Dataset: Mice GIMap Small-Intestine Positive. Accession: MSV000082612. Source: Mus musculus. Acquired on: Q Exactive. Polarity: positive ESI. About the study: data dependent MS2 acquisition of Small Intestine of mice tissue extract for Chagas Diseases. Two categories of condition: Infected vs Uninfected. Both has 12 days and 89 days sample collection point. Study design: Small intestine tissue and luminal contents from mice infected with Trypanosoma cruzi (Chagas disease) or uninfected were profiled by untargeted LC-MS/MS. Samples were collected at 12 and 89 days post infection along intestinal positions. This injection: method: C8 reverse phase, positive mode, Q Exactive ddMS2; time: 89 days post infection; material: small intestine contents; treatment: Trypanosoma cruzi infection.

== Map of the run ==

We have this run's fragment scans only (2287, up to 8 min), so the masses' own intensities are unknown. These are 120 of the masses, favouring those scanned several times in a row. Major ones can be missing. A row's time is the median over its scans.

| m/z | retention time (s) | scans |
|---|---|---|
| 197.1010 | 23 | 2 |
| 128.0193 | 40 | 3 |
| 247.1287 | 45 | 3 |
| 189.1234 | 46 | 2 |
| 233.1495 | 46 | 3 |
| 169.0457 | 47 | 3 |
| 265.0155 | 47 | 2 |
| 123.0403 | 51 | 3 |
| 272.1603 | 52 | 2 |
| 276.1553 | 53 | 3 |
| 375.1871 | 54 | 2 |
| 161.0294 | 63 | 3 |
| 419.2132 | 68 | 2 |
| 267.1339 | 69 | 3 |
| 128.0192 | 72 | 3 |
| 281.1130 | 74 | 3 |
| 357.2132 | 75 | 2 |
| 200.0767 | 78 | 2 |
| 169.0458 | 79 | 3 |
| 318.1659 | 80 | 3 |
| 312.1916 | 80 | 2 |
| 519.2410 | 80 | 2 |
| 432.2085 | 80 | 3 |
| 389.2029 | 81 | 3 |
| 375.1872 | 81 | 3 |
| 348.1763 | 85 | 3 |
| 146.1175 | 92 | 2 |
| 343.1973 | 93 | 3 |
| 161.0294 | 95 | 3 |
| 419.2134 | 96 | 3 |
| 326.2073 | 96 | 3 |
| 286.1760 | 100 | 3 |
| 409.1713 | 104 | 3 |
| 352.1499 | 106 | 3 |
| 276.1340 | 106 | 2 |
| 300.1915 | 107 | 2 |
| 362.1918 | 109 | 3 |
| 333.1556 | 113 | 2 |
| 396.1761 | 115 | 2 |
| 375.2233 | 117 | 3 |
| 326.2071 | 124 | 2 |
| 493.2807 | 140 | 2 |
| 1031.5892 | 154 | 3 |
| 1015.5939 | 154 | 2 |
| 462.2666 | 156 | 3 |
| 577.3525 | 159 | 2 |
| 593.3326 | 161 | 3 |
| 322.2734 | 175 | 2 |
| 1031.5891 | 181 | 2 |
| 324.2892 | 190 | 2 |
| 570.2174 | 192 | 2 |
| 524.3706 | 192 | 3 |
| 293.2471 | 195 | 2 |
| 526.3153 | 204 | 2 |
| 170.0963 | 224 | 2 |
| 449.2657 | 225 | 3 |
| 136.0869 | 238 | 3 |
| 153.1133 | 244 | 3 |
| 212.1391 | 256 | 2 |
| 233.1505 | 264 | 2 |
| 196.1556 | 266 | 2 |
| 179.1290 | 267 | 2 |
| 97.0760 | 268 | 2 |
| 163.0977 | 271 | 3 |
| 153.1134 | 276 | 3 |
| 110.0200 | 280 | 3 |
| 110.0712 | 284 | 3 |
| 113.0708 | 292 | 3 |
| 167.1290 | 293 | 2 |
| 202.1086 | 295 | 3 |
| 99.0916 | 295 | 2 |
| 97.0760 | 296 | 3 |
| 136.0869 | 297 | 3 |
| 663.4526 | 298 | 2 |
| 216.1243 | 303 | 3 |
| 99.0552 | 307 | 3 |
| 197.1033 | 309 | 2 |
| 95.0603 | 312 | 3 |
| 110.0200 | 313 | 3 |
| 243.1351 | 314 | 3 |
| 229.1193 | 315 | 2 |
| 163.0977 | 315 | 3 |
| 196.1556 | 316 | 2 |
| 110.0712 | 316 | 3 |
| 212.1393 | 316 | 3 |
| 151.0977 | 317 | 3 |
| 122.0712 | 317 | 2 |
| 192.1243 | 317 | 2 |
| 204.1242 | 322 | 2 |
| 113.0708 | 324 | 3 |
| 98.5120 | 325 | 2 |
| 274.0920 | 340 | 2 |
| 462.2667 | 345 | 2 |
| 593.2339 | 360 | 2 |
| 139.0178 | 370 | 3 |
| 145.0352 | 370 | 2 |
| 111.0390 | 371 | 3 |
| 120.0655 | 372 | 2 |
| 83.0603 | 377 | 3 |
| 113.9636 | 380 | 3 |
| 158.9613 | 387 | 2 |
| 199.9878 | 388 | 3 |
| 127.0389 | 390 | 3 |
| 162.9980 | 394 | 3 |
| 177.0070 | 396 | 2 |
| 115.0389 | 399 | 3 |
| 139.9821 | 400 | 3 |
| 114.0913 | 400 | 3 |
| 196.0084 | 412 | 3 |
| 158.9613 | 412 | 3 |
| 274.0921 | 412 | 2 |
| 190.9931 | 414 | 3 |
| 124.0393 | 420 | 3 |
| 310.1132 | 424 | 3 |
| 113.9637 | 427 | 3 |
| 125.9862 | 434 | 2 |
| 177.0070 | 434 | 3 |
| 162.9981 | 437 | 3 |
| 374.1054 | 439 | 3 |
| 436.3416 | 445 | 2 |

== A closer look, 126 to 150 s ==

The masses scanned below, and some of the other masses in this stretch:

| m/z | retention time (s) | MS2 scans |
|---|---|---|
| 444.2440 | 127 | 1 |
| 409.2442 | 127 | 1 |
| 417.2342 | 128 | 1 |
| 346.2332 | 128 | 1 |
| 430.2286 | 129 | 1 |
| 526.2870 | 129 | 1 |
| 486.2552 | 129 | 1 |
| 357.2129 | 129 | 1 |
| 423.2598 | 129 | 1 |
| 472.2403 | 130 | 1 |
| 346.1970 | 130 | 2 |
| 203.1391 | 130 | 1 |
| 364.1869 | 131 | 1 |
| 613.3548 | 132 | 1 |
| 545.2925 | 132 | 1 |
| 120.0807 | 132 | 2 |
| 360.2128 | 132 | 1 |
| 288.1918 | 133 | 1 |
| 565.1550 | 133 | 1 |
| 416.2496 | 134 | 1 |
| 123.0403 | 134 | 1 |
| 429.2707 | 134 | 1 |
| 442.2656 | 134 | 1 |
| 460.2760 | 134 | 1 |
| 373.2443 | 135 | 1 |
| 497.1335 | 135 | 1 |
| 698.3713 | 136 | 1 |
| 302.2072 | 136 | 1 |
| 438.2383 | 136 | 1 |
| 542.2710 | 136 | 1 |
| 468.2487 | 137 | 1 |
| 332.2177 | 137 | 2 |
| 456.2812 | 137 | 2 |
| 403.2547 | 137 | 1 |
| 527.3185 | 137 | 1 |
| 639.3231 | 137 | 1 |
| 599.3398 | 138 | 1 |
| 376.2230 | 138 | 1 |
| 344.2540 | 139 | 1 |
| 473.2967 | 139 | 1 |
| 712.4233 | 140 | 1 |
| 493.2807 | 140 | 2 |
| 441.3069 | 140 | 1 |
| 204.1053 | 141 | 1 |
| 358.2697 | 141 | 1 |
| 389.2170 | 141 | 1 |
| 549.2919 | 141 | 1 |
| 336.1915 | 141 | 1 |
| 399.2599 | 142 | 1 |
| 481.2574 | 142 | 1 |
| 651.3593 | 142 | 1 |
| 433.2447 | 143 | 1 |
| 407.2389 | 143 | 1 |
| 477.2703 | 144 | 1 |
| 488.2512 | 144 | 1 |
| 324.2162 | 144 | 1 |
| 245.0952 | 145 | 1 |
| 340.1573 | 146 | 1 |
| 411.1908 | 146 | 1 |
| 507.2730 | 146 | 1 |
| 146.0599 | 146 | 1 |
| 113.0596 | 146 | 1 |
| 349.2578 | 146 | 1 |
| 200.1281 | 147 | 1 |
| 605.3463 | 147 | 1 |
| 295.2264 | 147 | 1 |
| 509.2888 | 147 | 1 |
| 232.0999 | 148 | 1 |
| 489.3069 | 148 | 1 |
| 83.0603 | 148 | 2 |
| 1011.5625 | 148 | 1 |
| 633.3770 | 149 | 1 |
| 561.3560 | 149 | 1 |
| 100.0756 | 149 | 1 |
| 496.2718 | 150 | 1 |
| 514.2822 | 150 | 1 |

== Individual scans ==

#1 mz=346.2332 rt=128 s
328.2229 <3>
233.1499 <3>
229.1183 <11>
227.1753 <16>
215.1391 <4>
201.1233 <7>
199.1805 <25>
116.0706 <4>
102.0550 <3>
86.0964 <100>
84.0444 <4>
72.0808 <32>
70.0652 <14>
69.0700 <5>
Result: Tentatively Leu-Leu-Thr, CC(C)CC(N)C(=O)NC(CC(C)C)C(=O)NC(C(=O)O)C(C)O or a related isomer (C16H31N3O5, [M+H]+).
Peaks:
69.0700: C5H9+
70.0652: C4H8N+
72.0808: C4H10N+
84.0444: C4H6NO+
86.0964: C5H12N+
116.0706: C5H10NO2+
199.1805: C11H23N2O+ (loss of C5H9NO4)
201.1233: C9H17N2O3+ (loss of C7H15NO2)
227.1753: C12H23N2O2+ (loss of C4H9NO3)
229.1183: C10H17N2O4+ (loss of C6H15NO)

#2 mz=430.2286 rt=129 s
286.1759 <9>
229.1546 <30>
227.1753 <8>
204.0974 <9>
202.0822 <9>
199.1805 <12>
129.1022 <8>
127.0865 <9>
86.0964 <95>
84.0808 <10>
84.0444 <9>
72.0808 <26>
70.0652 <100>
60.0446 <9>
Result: Ion C18H32N5O7+, likely [M+H]+ of C18H31N5O7; structure open.
Peaks:
60.0446: C2H6NO+
70.0652: C4H8N+
72.0808: C4H10N+
84.0444: C4H6NO+
84.0808: C5H10N+
86.0964: C5H12N+
127.0865: C6H11N2O+
129.1022: C6H13N2O+
199.1805: C11H23N2O+
202.0822: C7H12N3O4+
204.0974: C7H14N3O4+
227.1753: C12H23N2O2+
229.1546: C11H21N2O3+
286.1759: C13H24N3O4+ (loss of C5H8N2O3)

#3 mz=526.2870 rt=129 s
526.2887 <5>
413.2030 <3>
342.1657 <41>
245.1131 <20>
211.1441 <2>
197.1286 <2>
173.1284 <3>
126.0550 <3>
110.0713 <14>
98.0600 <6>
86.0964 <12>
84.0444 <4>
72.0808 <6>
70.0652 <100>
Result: Tentatively CCC(C)C(N)C(=O)NC(C)C(=O)N1CCCC1C(=O)N1CCCC1C(=O)NC(CCC(=O)O)C(=O)O or a related isomer (C24H39N5O8, [M+H]+). Likely class: Polypeptides.
Peaks:
70.0652: C4H8N+
72.0808: C4H10N+
86.0964: C5H12N+
98.0600: C5H8NO+
110.0713: C5H8N3+
245.1131: C10H17N2O5+
342.1657: C15H24N3O6+ (loss of C9H16N2O2)
526.2887: C24H40N5O8+ precursor
Candidates for C24H39N5O8 [M+H]+, with the chance of each:
CCC(C)C(N)C(=O)NC(C)C(=O)N1CCCC1C(=O)N1CCCC1C(=O)NC(CCC(=O)O)C(=O)O, p=0.21
CC(C)CC(N)C(=O)NC(C)C(=O)N1CCCC1C(=O)N1CCCC1C(=O)NC(CCC(=O)O)C(=O)O (in silico), p=0.03
other, p=0.76

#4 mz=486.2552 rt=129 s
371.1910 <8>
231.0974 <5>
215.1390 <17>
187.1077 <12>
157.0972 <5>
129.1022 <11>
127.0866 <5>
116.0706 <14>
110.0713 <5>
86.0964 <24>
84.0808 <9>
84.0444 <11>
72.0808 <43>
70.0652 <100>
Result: Tentative composition C21H36N5O8+. Another ion of the same compound would help confirm this.
Peaks:
70.0652: C4H8N+
72.0808: C4H10N+
84.0444: C4H6NO+
84.0808: C5H10N+
86.0964: C5H12N+
110.0713: C5H8N3+
116.0706: C5H10NO2+
127.0866: C6H11N2O+
129.1022: C6H13N2O+
157.0972: C7H13N2O2+
187.1077: C8H15N2O3+
215.1390: C10H19N2O3+
231.0974: C9H15N2O5+

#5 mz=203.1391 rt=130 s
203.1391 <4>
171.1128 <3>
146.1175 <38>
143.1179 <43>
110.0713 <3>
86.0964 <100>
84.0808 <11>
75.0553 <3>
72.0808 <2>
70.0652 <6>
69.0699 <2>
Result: Tentatively methyl (2S)-2-[(2-aminoacetyl)amino]-4-methylpentanoate, COC(=O)C(CC(C)C)NC(=O)CN or a related isomer (C9H18N2O3, [M+H]+).
Peaks:
70.0652: C4H8N+ (loss of C5H11NO3)
84.0808: C5H10N+ (loss of C4H9NO3)
86.0964: C5H12N+ (loss of C4H7NO3)
143.1179: C7H15N2O+ (loss of C2H4O2)
146.1175: C7H16NO2+ (loss of C2H3NO)
203.1391: C9H19N2O3+ precursor

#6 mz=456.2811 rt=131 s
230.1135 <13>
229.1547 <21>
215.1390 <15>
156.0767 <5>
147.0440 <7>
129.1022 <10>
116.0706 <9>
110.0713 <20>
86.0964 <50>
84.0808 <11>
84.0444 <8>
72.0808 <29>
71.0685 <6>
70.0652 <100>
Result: Tentative composition C21H38N5O6+.
Peaks:
70.0652: C4H8N+
72.0808: C4H10N+
84.0444: C4H6NO+
84.0808: C5H10N+
86.0964: C5H12N+
110.0713: C5H8N3+
116.0706: C5H10NO2+
129.1022: C6H13N2O+
147.0440: C9H7O2+
156.0767: C6H10N3O2+
215.1390: C10H19N2O3+
229.1547: C11H21N2O3+
230.1135: C9H16N3O4+

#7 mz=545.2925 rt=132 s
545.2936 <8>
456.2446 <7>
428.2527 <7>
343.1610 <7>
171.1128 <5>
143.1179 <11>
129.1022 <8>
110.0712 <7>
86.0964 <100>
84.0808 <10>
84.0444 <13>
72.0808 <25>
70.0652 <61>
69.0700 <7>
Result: Formula candidates: C23H41N6O9+, score 0.31. Fragments with one fitting formula: 171.1128 C8H15N2O2+, 143.1179 C7H15N2O+, 129.1022 C6H13N2O+, 110.0712 C5H8N3+, 86.0964 C5H12N+, 84.0808 C5H10N+, 84.0444 C4H6NO+, 72.0808 C4H10N+, 70.0652 C4H8N+, 69.0700 C5H9+.

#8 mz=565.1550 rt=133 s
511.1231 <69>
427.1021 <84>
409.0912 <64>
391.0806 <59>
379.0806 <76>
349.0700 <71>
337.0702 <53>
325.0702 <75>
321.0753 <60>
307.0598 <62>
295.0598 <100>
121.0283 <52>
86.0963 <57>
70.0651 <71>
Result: Formula candidates: C27H25N4O10+, score 0.10. Mass differences fit 3 H2O to 511.1231. Fragments with one fitting formula: 86.0963 C5H12N+, 70.0651 C4H8N+.

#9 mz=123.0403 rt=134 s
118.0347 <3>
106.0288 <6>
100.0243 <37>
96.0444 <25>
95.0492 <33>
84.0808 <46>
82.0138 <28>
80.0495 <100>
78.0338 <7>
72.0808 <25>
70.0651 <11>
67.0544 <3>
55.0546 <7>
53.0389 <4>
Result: Reads as magnesium adduct ion (MgC4H7N2O+). A better scan would help confirm this.

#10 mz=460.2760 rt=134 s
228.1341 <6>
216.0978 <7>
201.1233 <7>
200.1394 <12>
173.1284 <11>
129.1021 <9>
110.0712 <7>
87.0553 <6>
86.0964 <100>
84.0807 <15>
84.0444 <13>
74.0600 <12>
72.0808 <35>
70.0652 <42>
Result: Formula candidates: C20H38N5O7+, score 0.36. Fragments with one fitting formula: 173.1284 C8H17N2O2+, 129.1021 C6H13N2O+, 110.0712 C5H8N3+, 87.0553 C3H7N2O+, 86.0964 C5H12N+, 84.0807 C5H10N+, 84.0444 C4H6NO+, 74.0600 C3H8NO+, 72.0808 C4H10N+, 70.0652 C4H8N+.

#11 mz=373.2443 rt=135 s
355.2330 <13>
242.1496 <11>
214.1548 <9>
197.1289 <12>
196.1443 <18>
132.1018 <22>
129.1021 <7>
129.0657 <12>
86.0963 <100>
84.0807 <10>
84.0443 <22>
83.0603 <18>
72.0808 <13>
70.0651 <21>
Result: Ion C17H33N4O5+, likely [M+H]+ of C17H32N4O5; structure open.
Peaks:
70.0651: C4H8N+
72.0808: C4H10N+
83.0603: C4H7N2+
84.0443: C4H6NO+
84.0807: C5H10N+
86.0963: C5H12N+
129.0657: C5H9N2O2+
129.1021: C6H13N2O+
132.1018: C6H14NO2+
196.1443: C10H18N3O+ (loss of C7H15NO4)
197.1289: C10H17N2O2+ (loss of C7H16N2O3)
214.1548: C10H20N3O2+ (loss of C7H13NO3)
242.1496: C11H20N3O3+ (loss of C6H13NO2)
355.2330: C17H31N4O4+ (loss of H2O)
Candidates for C17H32N4O5 [M+H]+, with the chance of each:
Gln-Ile-Leu, CCC(C)C(NC(=O)C(N)CCC(N)=O)C(=O)NC(CC(C)C)C(=O)O, p=0.08
Gln-Leu-Ile, CCC(C)C(NC(=O)C(CC(C)C)NC(=O)C(N)CCC(N)=O)C(=O)O, p=0.05
Gln-Leu-Leu, CC(C)CC(NC(=O)C(CC(C)C)NC(=O)C(N)CCC(N)=O)C(=O)O, p=0.05
other, p=0.82

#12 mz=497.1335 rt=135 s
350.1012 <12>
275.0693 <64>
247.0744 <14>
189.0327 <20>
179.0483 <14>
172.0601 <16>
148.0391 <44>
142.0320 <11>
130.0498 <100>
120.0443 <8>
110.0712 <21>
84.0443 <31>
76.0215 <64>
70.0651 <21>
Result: Ion C20H25N4O9S+, likely [M+H]+ of C20H24N4O9S; structure open.
Peaks:
70.0651: C4H8N+
76.0215: C2H6NS+
84.0443: C4H6NO+
110.0712: C5H8N3+
120.0443: C7H6NO+
130.0498: C5H8NO3+
142.0320: C6H8NOS+
148.0391: C8H6NO2+
172.0601: C7H10NO4+
350.1012: C12H20N3O7S+ (loss of C8H5NO2)
Candidates for C20H24N4O9S [M+H]+, with the chance of each:
CC(=O)NC(CCC(=O)NC(CSC(=O)c1ccccc1NC=O)C(=O)NCC(=O)O)C(=O)O (in silico), p=0.17
other, p=0.83

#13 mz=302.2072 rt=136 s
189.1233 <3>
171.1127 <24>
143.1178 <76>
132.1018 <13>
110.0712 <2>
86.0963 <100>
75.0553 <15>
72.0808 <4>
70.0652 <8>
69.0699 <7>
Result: Ion C14H28N3O4+, likely [M+H]+ of C14H27N3O4; structure open.
Peaks:
69.0699: C5H9+
70.0652: C4H8N+
72.0808: C4H10N+
75.0553: C2H7N2O+
86.0963: C5H12N+
132.1018: C6H14NO2+ (loss of C8H14N2O2)
143.1178: C7H15N2O+ (loss of C7H13NO3)
171.1127: C8H15N2O2+ (loss of C6H13NO2)
Candidates for C14H27N3O4 [M+H]+, with the chance of each:
Gly-Ile-Ile, CCC(C)C(NC(=O)C(NC(=O)CN)C(C)CC)C(=O)O, p=0.17
Gly-Leu-Ile, CCC(C)C(NC(=O)C(CC(C)C)NC(=O)CN)C(=O)O, p=0.05
Gly-Ile-Leu, CCC(C)C(NC(=O)CN)C(=O)NC(CC(C)C)C(=O)O, p=0.04
other, p=0.74

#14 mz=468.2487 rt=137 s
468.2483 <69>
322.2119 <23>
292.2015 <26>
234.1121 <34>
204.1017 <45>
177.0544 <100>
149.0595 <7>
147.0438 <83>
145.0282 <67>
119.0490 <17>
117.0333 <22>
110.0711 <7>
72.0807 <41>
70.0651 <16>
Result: Ion C26H34N3O5+, likely [M+H]+ of C26H33N3O5; structure open.
Peaks:
70.0651: C4H8N+
72.0807: C4H10N+
110.0711: C5H8N3+
117.0333: C8H5O+
119.0490: C8H7O+
145.0282: C9H5O2+
147.0438: C9H7O2+
149.0595: C9H9O2+
177.0544: C10H9O3+
204.1017: C12H14NO2+
234.1121: C13H16NO3+
292.2015: C16H26N3O2+ (loss of C10H8O3)
322.2119: C17H28N3O3+ (loss of C9H6O2)
468.2483: C26H34N3O5+ precursor
Candidates for C26H33N3O5 [M+H]+, with the chance of each:
COc1cc(C=CC(=O)N(CCCCN)CCCNC(=O)C=Cc2ccc(O)cc2)ccc1O, p=0.18
COc1cc(C=CC(=O)NCCCN(CCCCN)C(=O)C=Cc2ccc(O)cc2)ccc1O, p=0.10
COc1cc(C=CC(=O)NCCCCNCCCNC(=O)C=Cc2ccc(O)cc2)ccc1O, p=0.04
COc1cc(C=CC(=O)NCCCNCCCCNC(=O)C=Cc2ccc(O)cc2)ccc1O, p=0.04
other, p=0.64

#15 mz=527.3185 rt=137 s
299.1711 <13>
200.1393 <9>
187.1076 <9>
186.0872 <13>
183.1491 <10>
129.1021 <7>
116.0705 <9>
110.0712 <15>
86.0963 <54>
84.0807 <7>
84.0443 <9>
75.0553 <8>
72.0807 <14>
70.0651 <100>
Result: Ion C24H43N6O7+, likely [M+H]+ of C24H42N6O7; structure open.
Peaks:
70.0651: C4H8N+
72.0807: C4H10N+
75.0553: C2H7N2O+
84.0443: C4H6NO+
84.0807: C5H10N+
86.0963: C5H12N+
110.0712: C5H8N3+
116.0705: C5H10NO2+
129.1021: C6H13N2O+
183.1491: C10H19N2O+
186.0872: C7H12N3O3+
187.1076: C8H15N2O3+
200.1393: C9H18N3O2+
299.1711: C13H23N4O4+

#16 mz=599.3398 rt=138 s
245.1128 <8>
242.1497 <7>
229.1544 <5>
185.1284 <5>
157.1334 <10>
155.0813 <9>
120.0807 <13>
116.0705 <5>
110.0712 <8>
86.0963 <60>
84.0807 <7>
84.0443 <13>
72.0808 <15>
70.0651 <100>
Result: Tentative composition C27H47N6O9+.
Peaks:
70.0651: C4H8N+
72.0808: C4H10N+
84.0443: C4H6NO+
84.0807: C5H10N+
86.0963: C5H12N+
110.0712: C5H8N3+
116.0705: C5H10NO2+
120.0807: C8H10N+
155.0813: C7H11N2O2+
157.1334: C8H17N2O+
185.1284: C9H17N2O2+
229.1544: C11H21N2O3+
242.1497: C11H20N3O3+
245.1128: C10H17N2O5+

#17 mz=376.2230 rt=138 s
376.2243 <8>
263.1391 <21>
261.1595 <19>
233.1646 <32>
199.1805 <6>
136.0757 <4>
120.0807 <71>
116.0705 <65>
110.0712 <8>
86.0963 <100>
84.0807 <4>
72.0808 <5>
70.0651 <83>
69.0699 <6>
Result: Tentatively Leu-Phe-Pro, CC(C)CC(N)C(=O)NC(Cc1ccccc1)C(=O)N1CCCC1C(=O)O or a related isomer (C20H29N3O4, [M+H]+).
Peaks:
69.0699: C5H9+
70.0651: C4H8N+
72.0808: C4H10N+
84.0807: C5H10N+
86.0963: C5H12N+
110.0712: C5H8N3+
116.0705: C5H10NO2+
120.0807: C8H10N+
136.0757: C8H10NO+
199.1805: C11H23N2O+ (loss of C9H7NO3)
233.1646: C14H21N2O+ (loss of C6H9NO3)
261.1595: C15H21N2O2+ (loss of C5H9NO2)
263.1391: C14H19N2O3+ (loss of C6H11NO)
376.2243: C20H30N3O4+ precursor
Candidates for C20H29N3O4 [M+H]+, with the chance of each:
Leu-Phe-Pro, CC(C)CC(N)C(=O)NC(Cc1ccccc1)C(=O)N1CCCC1C(=O)O, p=0.25
Ile-Phe-Pro, CCC(C)C(N)C(=O)NC(Cc1ccccc1)C(=O)N1CCCC1C(=O)O, p=0.09
Phe-Leu-Pro, CC(C)CC(NC(=O)C(N)Cc1ccccc1)C(=O)N1CCCC1C(=O)O, p=0.04
Phe-Ile-Pro, CCC(C)C(NC(=O)C(N)Cc1ccccc1)C(=O)N1CCCC1C(=O)O, p=0.04
other, p=0.58

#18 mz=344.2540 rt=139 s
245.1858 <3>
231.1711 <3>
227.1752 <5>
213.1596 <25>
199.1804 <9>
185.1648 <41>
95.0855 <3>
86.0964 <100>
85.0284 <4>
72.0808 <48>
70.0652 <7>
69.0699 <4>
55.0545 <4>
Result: Ion C17H34N3O4+, likely [M+H]+ of C17H33N3O4; structure open.
Peaks:
70.0652: C4H8N+
72.0808: C4H10N+
85.0284: C4H5O2+
86.0964: C5H12N+
185.1648: C10H21N2O+ (loss of C7H13NO3)
199.1804: C11H23N2O+ (loss of C6H11NO3)
213.1596: C11H21N2O2+ (loss of C6H13NO2)
227.1752: C12H23N2O2+ (loss of C5H11NO2)
Candidates for C17H33N3O4 [M+H]+, with the chance of each:
Val-Ile-Ile, CCC(C)C(NC(=O)C(NC(=O)C(N)C(C)C)C(C)CC)C(=O)O, p=0.06
Val-Ile-Leu, CCC(C)C(NC(=O)C(N)C(C)C)C(=O)NC(CC(C)C)C(=O)O, p=0.04
Val-Leu-Ile, CCC(C)C(NC(=O)C(CC(C)C)NC(=O)C(N)C(C)C)C(=O)O, p=0.03
other, p=0.87

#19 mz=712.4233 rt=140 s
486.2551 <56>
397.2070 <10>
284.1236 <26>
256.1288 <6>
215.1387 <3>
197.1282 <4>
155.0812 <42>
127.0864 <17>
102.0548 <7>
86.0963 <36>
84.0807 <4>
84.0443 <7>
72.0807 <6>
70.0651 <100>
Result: Ion C33H58N7O10+, likely [M+H]+ of C33H57N7O10; structure open.
Peaks:
70.0651: C4H8N+
72.0807: C4H10N+
84.0443: C4H6NO+
84.0807: C5H10N+
86.0963: C5H12N+
102.0548: C4H8NO2+
127.0864: C6H11N2O+
155.0812: C7H11N2O2+
256.1288: C11H18N3O4+
284.1236: C12H18N3O5+
486.2551: C21H36N5O8+

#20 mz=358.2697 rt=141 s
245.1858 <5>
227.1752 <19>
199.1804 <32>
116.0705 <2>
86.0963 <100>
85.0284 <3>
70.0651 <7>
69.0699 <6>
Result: Ion C18H36N3O4+, likely [M+H]+ of C18H35N3O4; structure open.
Peaks:
69.0699: C5H9+
70.0651: C4H8N+
86.0963: C5H12N+
199.1804: C11H23N2O+ (loss of C7H13NO3)
227.1752: C12H23N2O2+ (loss of C6H13NO2)
245.1858: C12H25N2O3+ (loss of C6H11NO)
Candidates for C18H35N3O4 [M+H]+, with the chance of each:
Leu-leu-leu, CC(C)CC(N)C(=O)NC(CC(C)C)C(=O)NC(CC(C)C)C(=O)O, p=0.15
Ile-Ile-Ile, CCC(C)C(N)C(=O)NC(C(=O)NC(C(=O)O)C(C)CC)C(C)CC, p=0.04
other, p=0.81

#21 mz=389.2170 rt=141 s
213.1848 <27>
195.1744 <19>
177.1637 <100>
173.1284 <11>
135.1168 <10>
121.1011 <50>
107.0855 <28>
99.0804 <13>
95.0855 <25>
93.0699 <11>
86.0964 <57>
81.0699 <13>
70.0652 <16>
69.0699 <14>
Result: Mass differences fit C6H8O6 to 213.1848. Fragments with one fitting formula: 173.1284 C8H17N2O2+, 135.1168 C10H15+, 121.1011 C9H13+, 107.0855 C8H11+, 99.0804 C6H11O+, 95.0855 C7H11+, 93.0699 C7H9+, 86.0964 C5H12N+, 81.0699 C6H9+, 70.0652 C4H8N+, 69.0699 C5H9+.

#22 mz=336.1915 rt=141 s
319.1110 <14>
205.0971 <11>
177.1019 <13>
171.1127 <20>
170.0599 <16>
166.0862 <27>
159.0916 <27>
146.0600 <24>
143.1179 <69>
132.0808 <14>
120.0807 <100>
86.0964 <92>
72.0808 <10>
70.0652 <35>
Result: Ion C17H26N3O4+, likely [M+H]+ of C17H25N3O4; structure open.
Peaks:
70.0652: C4H8N+
72.0808: C4H10N+
86.0964: C5H12N+
120.0807: C8H10N+
132.0808: C9H10N+
143.1179: C7H15N2O+ (loss of C10H11NO3)
146.0600: C9H8NO+ (loss of C8H18N2O3)
159.0916: C10H11N2+ (loss of C7H15NO4)
166.0862: C9H12NO2+ (loss of C8H14N2O2)
170.0599: C11H8NO+
171.1127: C8H15N2O2+ (loss of C9H11NO2)
177.1019: C10H13N2O+ (loss of C7H13NO3)
205.0971: C11H13N2O2+ (loss of C6H13NO2)
Candidates for C17H25N3O4 [M+H]+, with the chance of each:
Gly-Ile-Phe, CCC(C)C(NC(=O)CN)C(=O)NC(Cc1ccccc1)C(=O)O, p=0.22
Gly-Leu-Phe, CC(C)CC(NC(=O)CN)C(=O)NC(Cc1ccccc1)C(=O)O, p=0.19
other, p=0.59

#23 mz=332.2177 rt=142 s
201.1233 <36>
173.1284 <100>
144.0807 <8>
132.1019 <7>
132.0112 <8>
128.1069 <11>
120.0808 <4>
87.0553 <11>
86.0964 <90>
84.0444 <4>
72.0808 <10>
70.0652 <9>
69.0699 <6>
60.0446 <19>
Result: Ion C15H30N3O5+, likely [M+H]+ of C15H29N3O5; structure open. Likely class: Carboxylic acids and derivatives.
Peaks:
60.0446: C2H6NO+
69.0699: C5H9+
70.0652: C4H8N+
72.0808: C4H10N+
84.0444: C4H6NO+
86.0964: C5H12N+
87.0553: C3H7N2O+
120.0808: C8H10N+
128.1069: C7H14NO+
132.1019: C6H14NO2+
144.0807: C10H10N+
173.1284: C8H17N2O2+ (loss of C7H13NO3)
201.1233: C9H17N2O3+ (loss of C6H13NO2)
Candidates for C15H29N3O5 [M+H]+, with the chance of each:
Ser-Ile-Ile, CCC(C)C(NC(=O)C(NC(=O)C(N)CO)C(C)CC)C(=O)O, p=0.16
Ser-Ile-Leu, CCC(C)C(NC(=O)C(N)CO)C(=O)NC(CC(C)C)C(=O)O, p=0.10
Ser-Leu-Leu, CC(C)CC(NC(=O)C(CC(C)C)NC(=O)C(N)CO)C(=O)O, p=0.04
Ser-Leu-Ile, CCC(C)C(NC(=O)C(CC(C)C)NC(=O)C(N)CO)C(=O)O, p=0.04
other, p=0.66

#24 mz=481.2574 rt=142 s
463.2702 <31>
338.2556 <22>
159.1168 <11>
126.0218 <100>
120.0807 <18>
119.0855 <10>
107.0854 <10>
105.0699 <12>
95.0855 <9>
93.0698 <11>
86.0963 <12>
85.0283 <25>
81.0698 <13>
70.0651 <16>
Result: Ion C21H41N2O8S+, likely [M+H]+ of C21H40N2O8S; structure open. A better scan would help confirm this.
Peaks:
70.0651: C4H8N+
81.0698: C6H9+
85.0283: C4H5O2+
86.0963: C5H12N+
93.0698: C7H9+
95.0855: C7H11+
105.0699: C8H9+
107.0854: C8H11+
119.0855: C9H11+
120.0807: C8H10N+
126.0218: C2H8NO3S+
159.1168: C12H15+
338.2556: C19H34N2O3+•
Candidates for C21H40N2O8S [M+H]+, with the chance of each:
C[N+](C)(C)CC(CC(=O)[O-])OC(=O)CCCCCCCCCCC(=O)NCCS(=O)(=O)O (in silico), p=0.17
other, p=0.83

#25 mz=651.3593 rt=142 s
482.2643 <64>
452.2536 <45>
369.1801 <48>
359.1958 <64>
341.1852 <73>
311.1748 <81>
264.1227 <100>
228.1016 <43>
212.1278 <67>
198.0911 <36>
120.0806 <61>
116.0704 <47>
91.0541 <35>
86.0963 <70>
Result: Tentative composition C32H51N4O10+.
Peaks:
86.0963: C5H12N+
91.0541: C7H7+
116.0704: C5H10NO2+
120.0806: C8H10N+
198.0911: C13H12NO+
212.1278: C11H18NO3+
228.1016: C14H14NO2+
264.1227: C14H18NO4+
311.1748: C19H23N2O2+
341.1852: C20H25N2O3+
359.1958: C20H27N2O4+
369.1801: C21H25N2O4+

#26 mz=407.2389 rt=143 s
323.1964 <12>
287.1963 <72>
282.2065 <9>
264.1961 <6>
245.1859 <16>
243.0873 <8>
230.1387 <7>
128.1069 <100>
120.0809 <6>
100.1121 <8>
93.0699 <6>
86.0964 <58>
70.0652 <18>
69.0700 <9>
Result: Ion C18H35N2O8+, likely [M+H]+ of C18H34N2O8; structure open. A better scan would help confirm this.
Peaks:
69.0700: C5H9+
70.0652: C4H8N+
86.0964: C5H12N+
93.0699: C7H9+
100.1121: C6H14N+
120.0809: C8H10N+
128.1069: C7H14NO+
230.1387: C11H20NO4+ (loss of C7H15NO4)
245.1859: C12H25N2O3+ (loss of C6H10O5)
264.1961: C16H26NO2+
282.2065: C16H28NO3+ (loss of C2H7NO5)
287.1963: C14H27N2O4+ (loss of C4H8O4)
323.1964: C17H27N2O4+

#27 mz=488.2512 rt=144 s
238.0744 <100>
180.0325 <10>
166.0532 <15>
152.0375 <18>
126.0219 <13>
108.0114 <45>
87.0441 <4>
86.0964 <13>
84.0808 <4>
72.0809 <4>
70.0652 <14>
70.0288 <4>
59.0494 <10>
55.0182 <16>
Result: Ion C20H42NO10S+, likely [M+H]+ of C20H41NO10S; structure open.
Peaks:
55.0182: C3H3O+
59.0494: C3H7O+
70.0652: C4H8N+
86.0964: C5H12N+
108.0114: C2H6NO2S+
126.0219: C2H8NO3S+
152.0375: C4H10NO3S+
166.0532: C5H12NO3S+
180.0325: C5H10NO4S+
238.0744: C8H16NO5S+
Candidates for C20H41NO10S [M+H]+, with the chance of each:
CC(O)COC(C)COC(C)COC(C)COC(C)COC(C)C(=O)NCCS(=O)(=O)O (in silico), p=0.16
other, p=0.84

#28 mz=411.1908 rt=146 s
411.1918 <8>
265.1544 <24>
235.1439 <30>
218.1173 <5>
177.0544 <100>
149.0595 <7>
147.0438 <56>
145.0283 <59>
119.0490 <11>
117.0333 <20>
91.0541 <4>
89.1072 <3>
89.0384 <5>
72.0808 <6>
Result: [M+H]+ of C23H26N2O5, probably COc1cc(C=CC(=O)NCCCCNC(=O)C=Cc2ccc(O)cc2)ccc1O. Likely class: Cinnamic acids and derivatives.
Peaks:
72.0808: C4H10N+
89.0384: C7H5+
117.0333: C8H5O+
119.0490: C8H7O+ (*C=Cc1ccc(O)cc1)
145.0283: C9H5O2+
147.0438: C9H7O2+ coumaroyl acylium
149.0595: C9H9O2+
177.0544: C10H9O3+ feruloyl acylium
218.1173: C13H16NO2+ (*CCCCNC(=O)C=Cc1ccc(O)cc1)
235.1439: C13H19N2O2+ (*NCCCCNC(=O)C=Cc1ccc(O)cc1)
265.1544: C14H21N2O3+ (loss of C9H6O2)
411.1918: C23H27N2O5+ precursor
Candidates for C23H26N2O5 [M+H]+, with the chance of each:
COc1cc(C=CC(=O)NCCCCNC(=O)C=Cc2ccc(O)cc2)ccc1O, p=0.73
Coumaroyl feruloylputrescine, COc1cc(C=CC(=O)N(CCCCN)C(=O)C=Cc2ccc(O)cc2)ccc1O, p=0.04
other, p=0.23

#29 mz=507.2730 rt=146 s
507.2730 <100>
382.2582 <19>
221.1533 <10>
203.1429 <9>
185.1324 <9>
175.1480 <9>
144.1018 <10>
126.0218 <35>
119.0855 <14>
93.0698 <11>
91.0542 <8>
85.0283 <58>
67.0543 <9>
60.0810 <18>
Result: Ion C23H43N2O8S+, likely [M+H]+ of C23H42N2O8S; structure open.
Peaks:
60.0810: C3H10N+
67.0543: C5H7+
85.0283: C4H5O2+
91.0542: C7H7+
93.0698: C7H9+
119.0855: C9H11+
126.0218: C2H8NO3S+
144.1018: C7H14NO2+
175.1480: C13H19+
185.1324: C14H17+
203.1429: C14H19O+
221.1533: C14H21O2+
382.2582: C21H36NO5+ (loss of C2H7NO3S)
507.2730: C23H43N2O8S+ precursor
Candidates for C23H42N2O8S [M+H]+, with the chance of each:
C[N+](C)(C)CC(CC(=O)[O-])OC(=O)CCCCCCCC=CCCCC(=O)NCCS(=O)(=O)O (in silico), p=0.11
other, p=0.89

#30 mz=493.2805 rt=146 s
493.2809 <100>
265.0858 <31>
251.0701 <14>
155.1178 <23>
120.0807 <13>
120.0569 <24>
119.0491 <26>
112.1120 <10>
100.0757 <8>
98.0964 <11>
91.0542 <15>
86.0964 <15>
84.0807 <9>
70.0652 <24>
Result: Ion C28H37N4O4+, likely [M+H]+ of C28H36N4O4; structure open.
Peaks:
70.0652: C4H8N+
84.0807: C5H10N+
86.0964: C5H12N+
91.0542: C7H7+
98.0964: C6H12N+
100.0757: C5H10NO+
112.1120: C7H14N+
119.0491: C8H7O+
120.0569: C8H8O+•
120.0807: C8H10N+
155.1178: C8H15N2O+
251.0701: C16H11O3+
265.0858: C17H13O3+
493.2809: C28H37N4O4+ precursor
Candidates for C28H36N4O4 [M+H]+, with the chance of each:
O=C1C2c3cc(ccc3OC2c2ccc(O)cc2)C2CC(O)=NCCCN1CCCCNCCCN2, p=0.24
O=C1CC2NCCCNCCCCN(CCCN1)C(=O)C=Cc1ccc(O)c(c1)Oc1ccc2cc1, p=0.20
O=C1CC2NCCCNCCCCN(CCCN1)C(=O)C1c3c(cccc32)OC1c1ccc(O)cc1, p=0.06
O=C1CC2NCCCCNCCCN(CCCN1)C(=O)C1c3cc2ccc3OC1c1ccc(O)cc1, p=0.03
other, p=0.47

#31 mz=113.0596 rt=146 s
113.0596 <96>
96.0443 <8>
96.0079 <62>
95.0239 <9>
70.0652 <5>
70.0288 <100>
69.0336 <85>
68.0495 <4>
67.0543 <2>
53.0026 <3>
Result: Composition C6H9O2+; not identified further.

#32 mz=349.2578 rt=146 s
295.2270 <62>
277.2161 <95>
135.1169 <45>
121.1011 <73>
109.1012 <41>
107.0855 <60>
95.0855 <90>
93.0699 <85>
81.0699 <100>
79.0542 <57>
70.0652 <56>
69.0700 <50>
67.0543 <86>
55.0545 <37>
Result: Mass differences fit 3 H2O to 295.2270. Fragments with one fitting formula: 135.1169 C10H15+, 121.1011 C9H13+, 109.1012 C8H13+, 107.0855 C8H11+, 95.0855 C7H11+, 93.0699 C7H9+, 81.0699 C6H9+, 79.0542 C6H7+, 70.0652 C4H8N+, 69.0700 C5H9+, 67.0543 C5H7+, 55.0545 C4H7+.

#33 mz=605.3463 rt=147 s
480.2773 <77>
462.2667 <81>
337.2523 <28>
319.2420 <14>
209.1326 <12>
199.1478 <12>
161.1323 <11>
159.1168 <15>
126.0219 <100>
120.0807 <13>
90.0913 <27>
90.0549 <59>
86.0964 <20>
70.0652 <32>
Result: Tentative composition C29H53N2O9S+.
Peaks:
70.0652: C4H8N+
86.0964: C5H12N+
90.0549: C3H8NO2+
90.0913: C4H12NO+
120.0807: C8H10N+
126.0219: C2H8NO3S+
159.1168: C12H15+
161.1323: C12H17+
199.1478: C15H19+
337.2523: C16H37N2O3S+
462.2667: C26H40NO4S+
480.2773: C26H42NO5S+

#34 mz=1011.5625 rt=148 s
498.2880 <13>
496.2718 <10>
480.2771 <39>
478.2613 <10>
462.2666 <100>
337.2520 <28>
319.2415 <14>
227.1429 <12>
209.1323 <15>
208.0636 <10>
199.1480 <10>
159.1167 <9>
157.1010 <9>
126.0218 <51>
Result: Tentative composition C56H76N8NaO8+. Another ion of the same compound would help confirm this.
Peaks:
157.1010: C12H13+
159.1167: C12H15+
199.1480: C15H19+
209.1323: C16H17+
227.1429: C16H19O+
319.2415: C24H31+
337.2520: C24H33O+

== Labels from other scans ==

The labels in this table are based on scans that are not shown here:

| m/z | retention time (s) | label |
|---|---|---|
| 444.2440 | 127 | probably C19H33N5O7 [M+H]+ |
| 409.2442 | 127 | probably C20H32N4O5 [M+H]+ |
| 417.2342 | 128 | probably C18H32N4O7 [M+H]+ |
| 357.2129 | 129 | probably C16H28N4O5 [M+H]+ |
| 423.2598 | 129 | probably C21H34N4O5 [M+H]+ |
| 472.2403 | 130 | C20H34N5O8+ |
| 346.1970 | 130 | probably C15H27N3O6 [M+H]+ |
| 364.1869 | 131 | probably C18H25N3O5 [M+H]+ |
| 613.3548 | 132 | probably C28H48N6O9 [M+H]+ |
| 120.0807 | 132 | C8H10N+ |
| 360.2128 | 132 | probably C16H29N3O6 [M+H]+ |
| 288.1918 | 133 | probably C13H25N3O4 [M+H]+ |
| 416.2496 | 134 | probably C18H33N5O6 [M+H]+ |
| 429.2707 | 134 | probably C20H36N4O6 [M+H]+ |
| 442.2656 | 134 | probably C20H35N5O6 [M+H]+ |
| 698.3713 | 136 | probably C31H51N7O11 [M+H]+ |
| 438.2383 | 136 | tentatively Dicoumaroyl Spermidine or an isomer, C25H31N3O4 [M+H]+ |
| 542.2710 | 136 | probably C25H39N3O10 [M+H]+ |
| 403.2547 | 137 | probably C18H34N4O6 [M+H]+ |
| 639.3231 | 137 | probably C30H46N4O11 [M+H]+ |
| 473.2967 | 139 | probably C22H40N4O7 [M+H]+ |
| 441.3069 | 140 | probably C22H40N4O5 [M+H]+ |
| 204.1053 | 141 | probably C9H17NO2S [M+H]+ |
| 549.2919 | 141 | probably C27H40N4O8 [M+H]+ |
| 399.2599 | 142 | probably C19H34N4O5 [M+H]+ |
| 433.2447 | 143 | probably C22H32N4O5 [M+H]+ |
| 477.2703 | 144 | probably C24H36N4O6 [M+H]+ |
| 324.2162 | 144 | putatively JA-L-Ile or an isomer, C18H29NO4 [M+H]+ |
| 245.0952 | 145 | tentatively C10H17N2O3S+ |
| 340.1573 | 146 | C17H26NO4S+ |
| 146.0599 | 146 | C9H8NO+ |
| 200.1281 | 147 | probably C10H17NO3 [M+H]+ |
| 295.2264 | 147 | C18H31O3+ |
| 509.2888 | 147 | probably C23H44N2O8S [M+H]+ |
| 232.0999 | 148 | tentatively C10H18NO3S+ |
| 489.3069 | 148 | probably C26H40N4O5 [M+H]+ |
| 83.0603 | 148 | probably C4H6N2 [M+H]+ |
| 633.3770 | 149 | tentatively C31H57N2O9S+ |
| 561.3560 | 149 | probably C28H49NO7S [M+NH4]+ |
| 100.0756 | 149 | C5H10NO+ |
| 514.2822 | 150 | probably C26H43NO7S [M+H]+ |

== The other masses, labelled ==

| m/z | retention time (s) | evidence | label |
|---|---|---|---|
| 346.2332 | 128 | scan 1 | tentatively Leu-Leu-Thr or an isomer, C16H31N3O5 [M+H]+ |
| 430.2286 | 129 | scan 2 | probably C18H31N5O7 [M+H]+ |
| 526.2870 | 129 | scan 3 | tentatively CCC(C)C(N)C(=O)NC(C)C(=O)N1CCCC1C(=O)N1CCCC1C(=O)NC(CCC(=O)O)C(=O)O or an isomer, C24H39N5O8 [M+H]+ |
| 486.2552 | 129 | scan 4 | tentatively C21H36N5O8+ |
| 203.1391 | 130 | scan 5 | tentatively methyl (2S)-2-[(2-aminoacetyl)amino]-4-methylpentanoate or an isomer, C9H18N2O3 [M+H]+ |
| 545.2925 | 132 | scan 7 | unassigned |
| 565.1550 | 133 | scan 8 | unassigned |
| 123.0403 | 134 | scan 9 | probably a magnesium adduct ion |
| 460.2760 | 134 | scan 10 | unassigned |
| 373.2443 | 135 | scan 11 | probably C17H32N4O5 [M+H]+ |
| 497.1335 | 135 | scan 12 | probably C20H24N4O9S [M+H]+ |
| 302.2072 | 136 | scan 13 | probably C14H27N3O4 [M+H]+ |
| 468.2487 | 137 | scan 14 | probably C26H33N3O5 [M+H]+ |
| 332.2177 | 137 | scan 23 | probably C15H29N3O5 [M+H]+ |
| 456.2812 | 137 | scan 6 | tentatively C21H38N5O6+ |
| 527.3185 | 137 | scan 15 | probably C24H42N6O7 [M+H]+ |
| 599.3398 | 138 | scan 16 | tentatively C27H47N6O9+ |
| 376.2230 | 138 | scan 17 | tentatively Leu-Phe-Pro or an isomer, C20H29N3O4 [M+H]+ |
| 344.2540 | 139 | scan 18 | probably C17H33N3O4 [M+H]+ |
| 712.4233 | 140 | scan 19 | probably C33H57N7O10 [M+H]+ |
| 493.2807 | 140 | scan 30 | probably C28H36N4O4 [M+H]+ |
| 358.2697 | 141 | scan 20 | probably C18H35N3O4 [M+H]+ |
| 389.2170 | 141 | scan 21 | unassigned |
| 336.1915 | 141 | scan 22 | probably C17H25N3O4 [M+H]+ |
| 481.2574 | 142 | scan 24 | probably C21H40N2O8S [M+H]+ |
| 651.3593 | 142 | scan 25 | tentatively C32H51N4O10+ |
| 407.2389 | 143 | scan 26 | probably C18H34N2O8 [M+H]+ |
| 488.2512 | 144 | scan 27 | probably C20H41NO10S [M+H]+ |
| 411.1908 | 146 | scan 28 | likely COc1cc(C=CC(=O)NCCCCNC(=O)C=Cc2ccc(O)cc2)ccc1O, C23H26N2O5 [M+H]+ |
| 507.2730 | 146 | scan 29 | probably C23H42N2O8S [M+H]+ |
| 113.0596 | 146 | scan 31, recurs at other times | probably C6H9O2+ (perhaps background, or a peak's tail) |
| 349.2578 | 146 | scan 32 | unassigned |
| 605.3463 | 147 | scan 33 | tentatively C29H53N2O9S+ |
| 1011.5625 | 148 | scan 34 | tentatively C56H76N8NaO8+ |
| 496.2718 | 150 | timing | probably [M+H-H2O]+ of the molecule that gives 514.2822 (C26H43NO7S) |

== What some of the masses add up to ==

- At 150 s, 2 masses probably come from one molecule, C26H43NO7S: 514.2822 [M+H]+ and 496.2718 [M+H-H2O]+.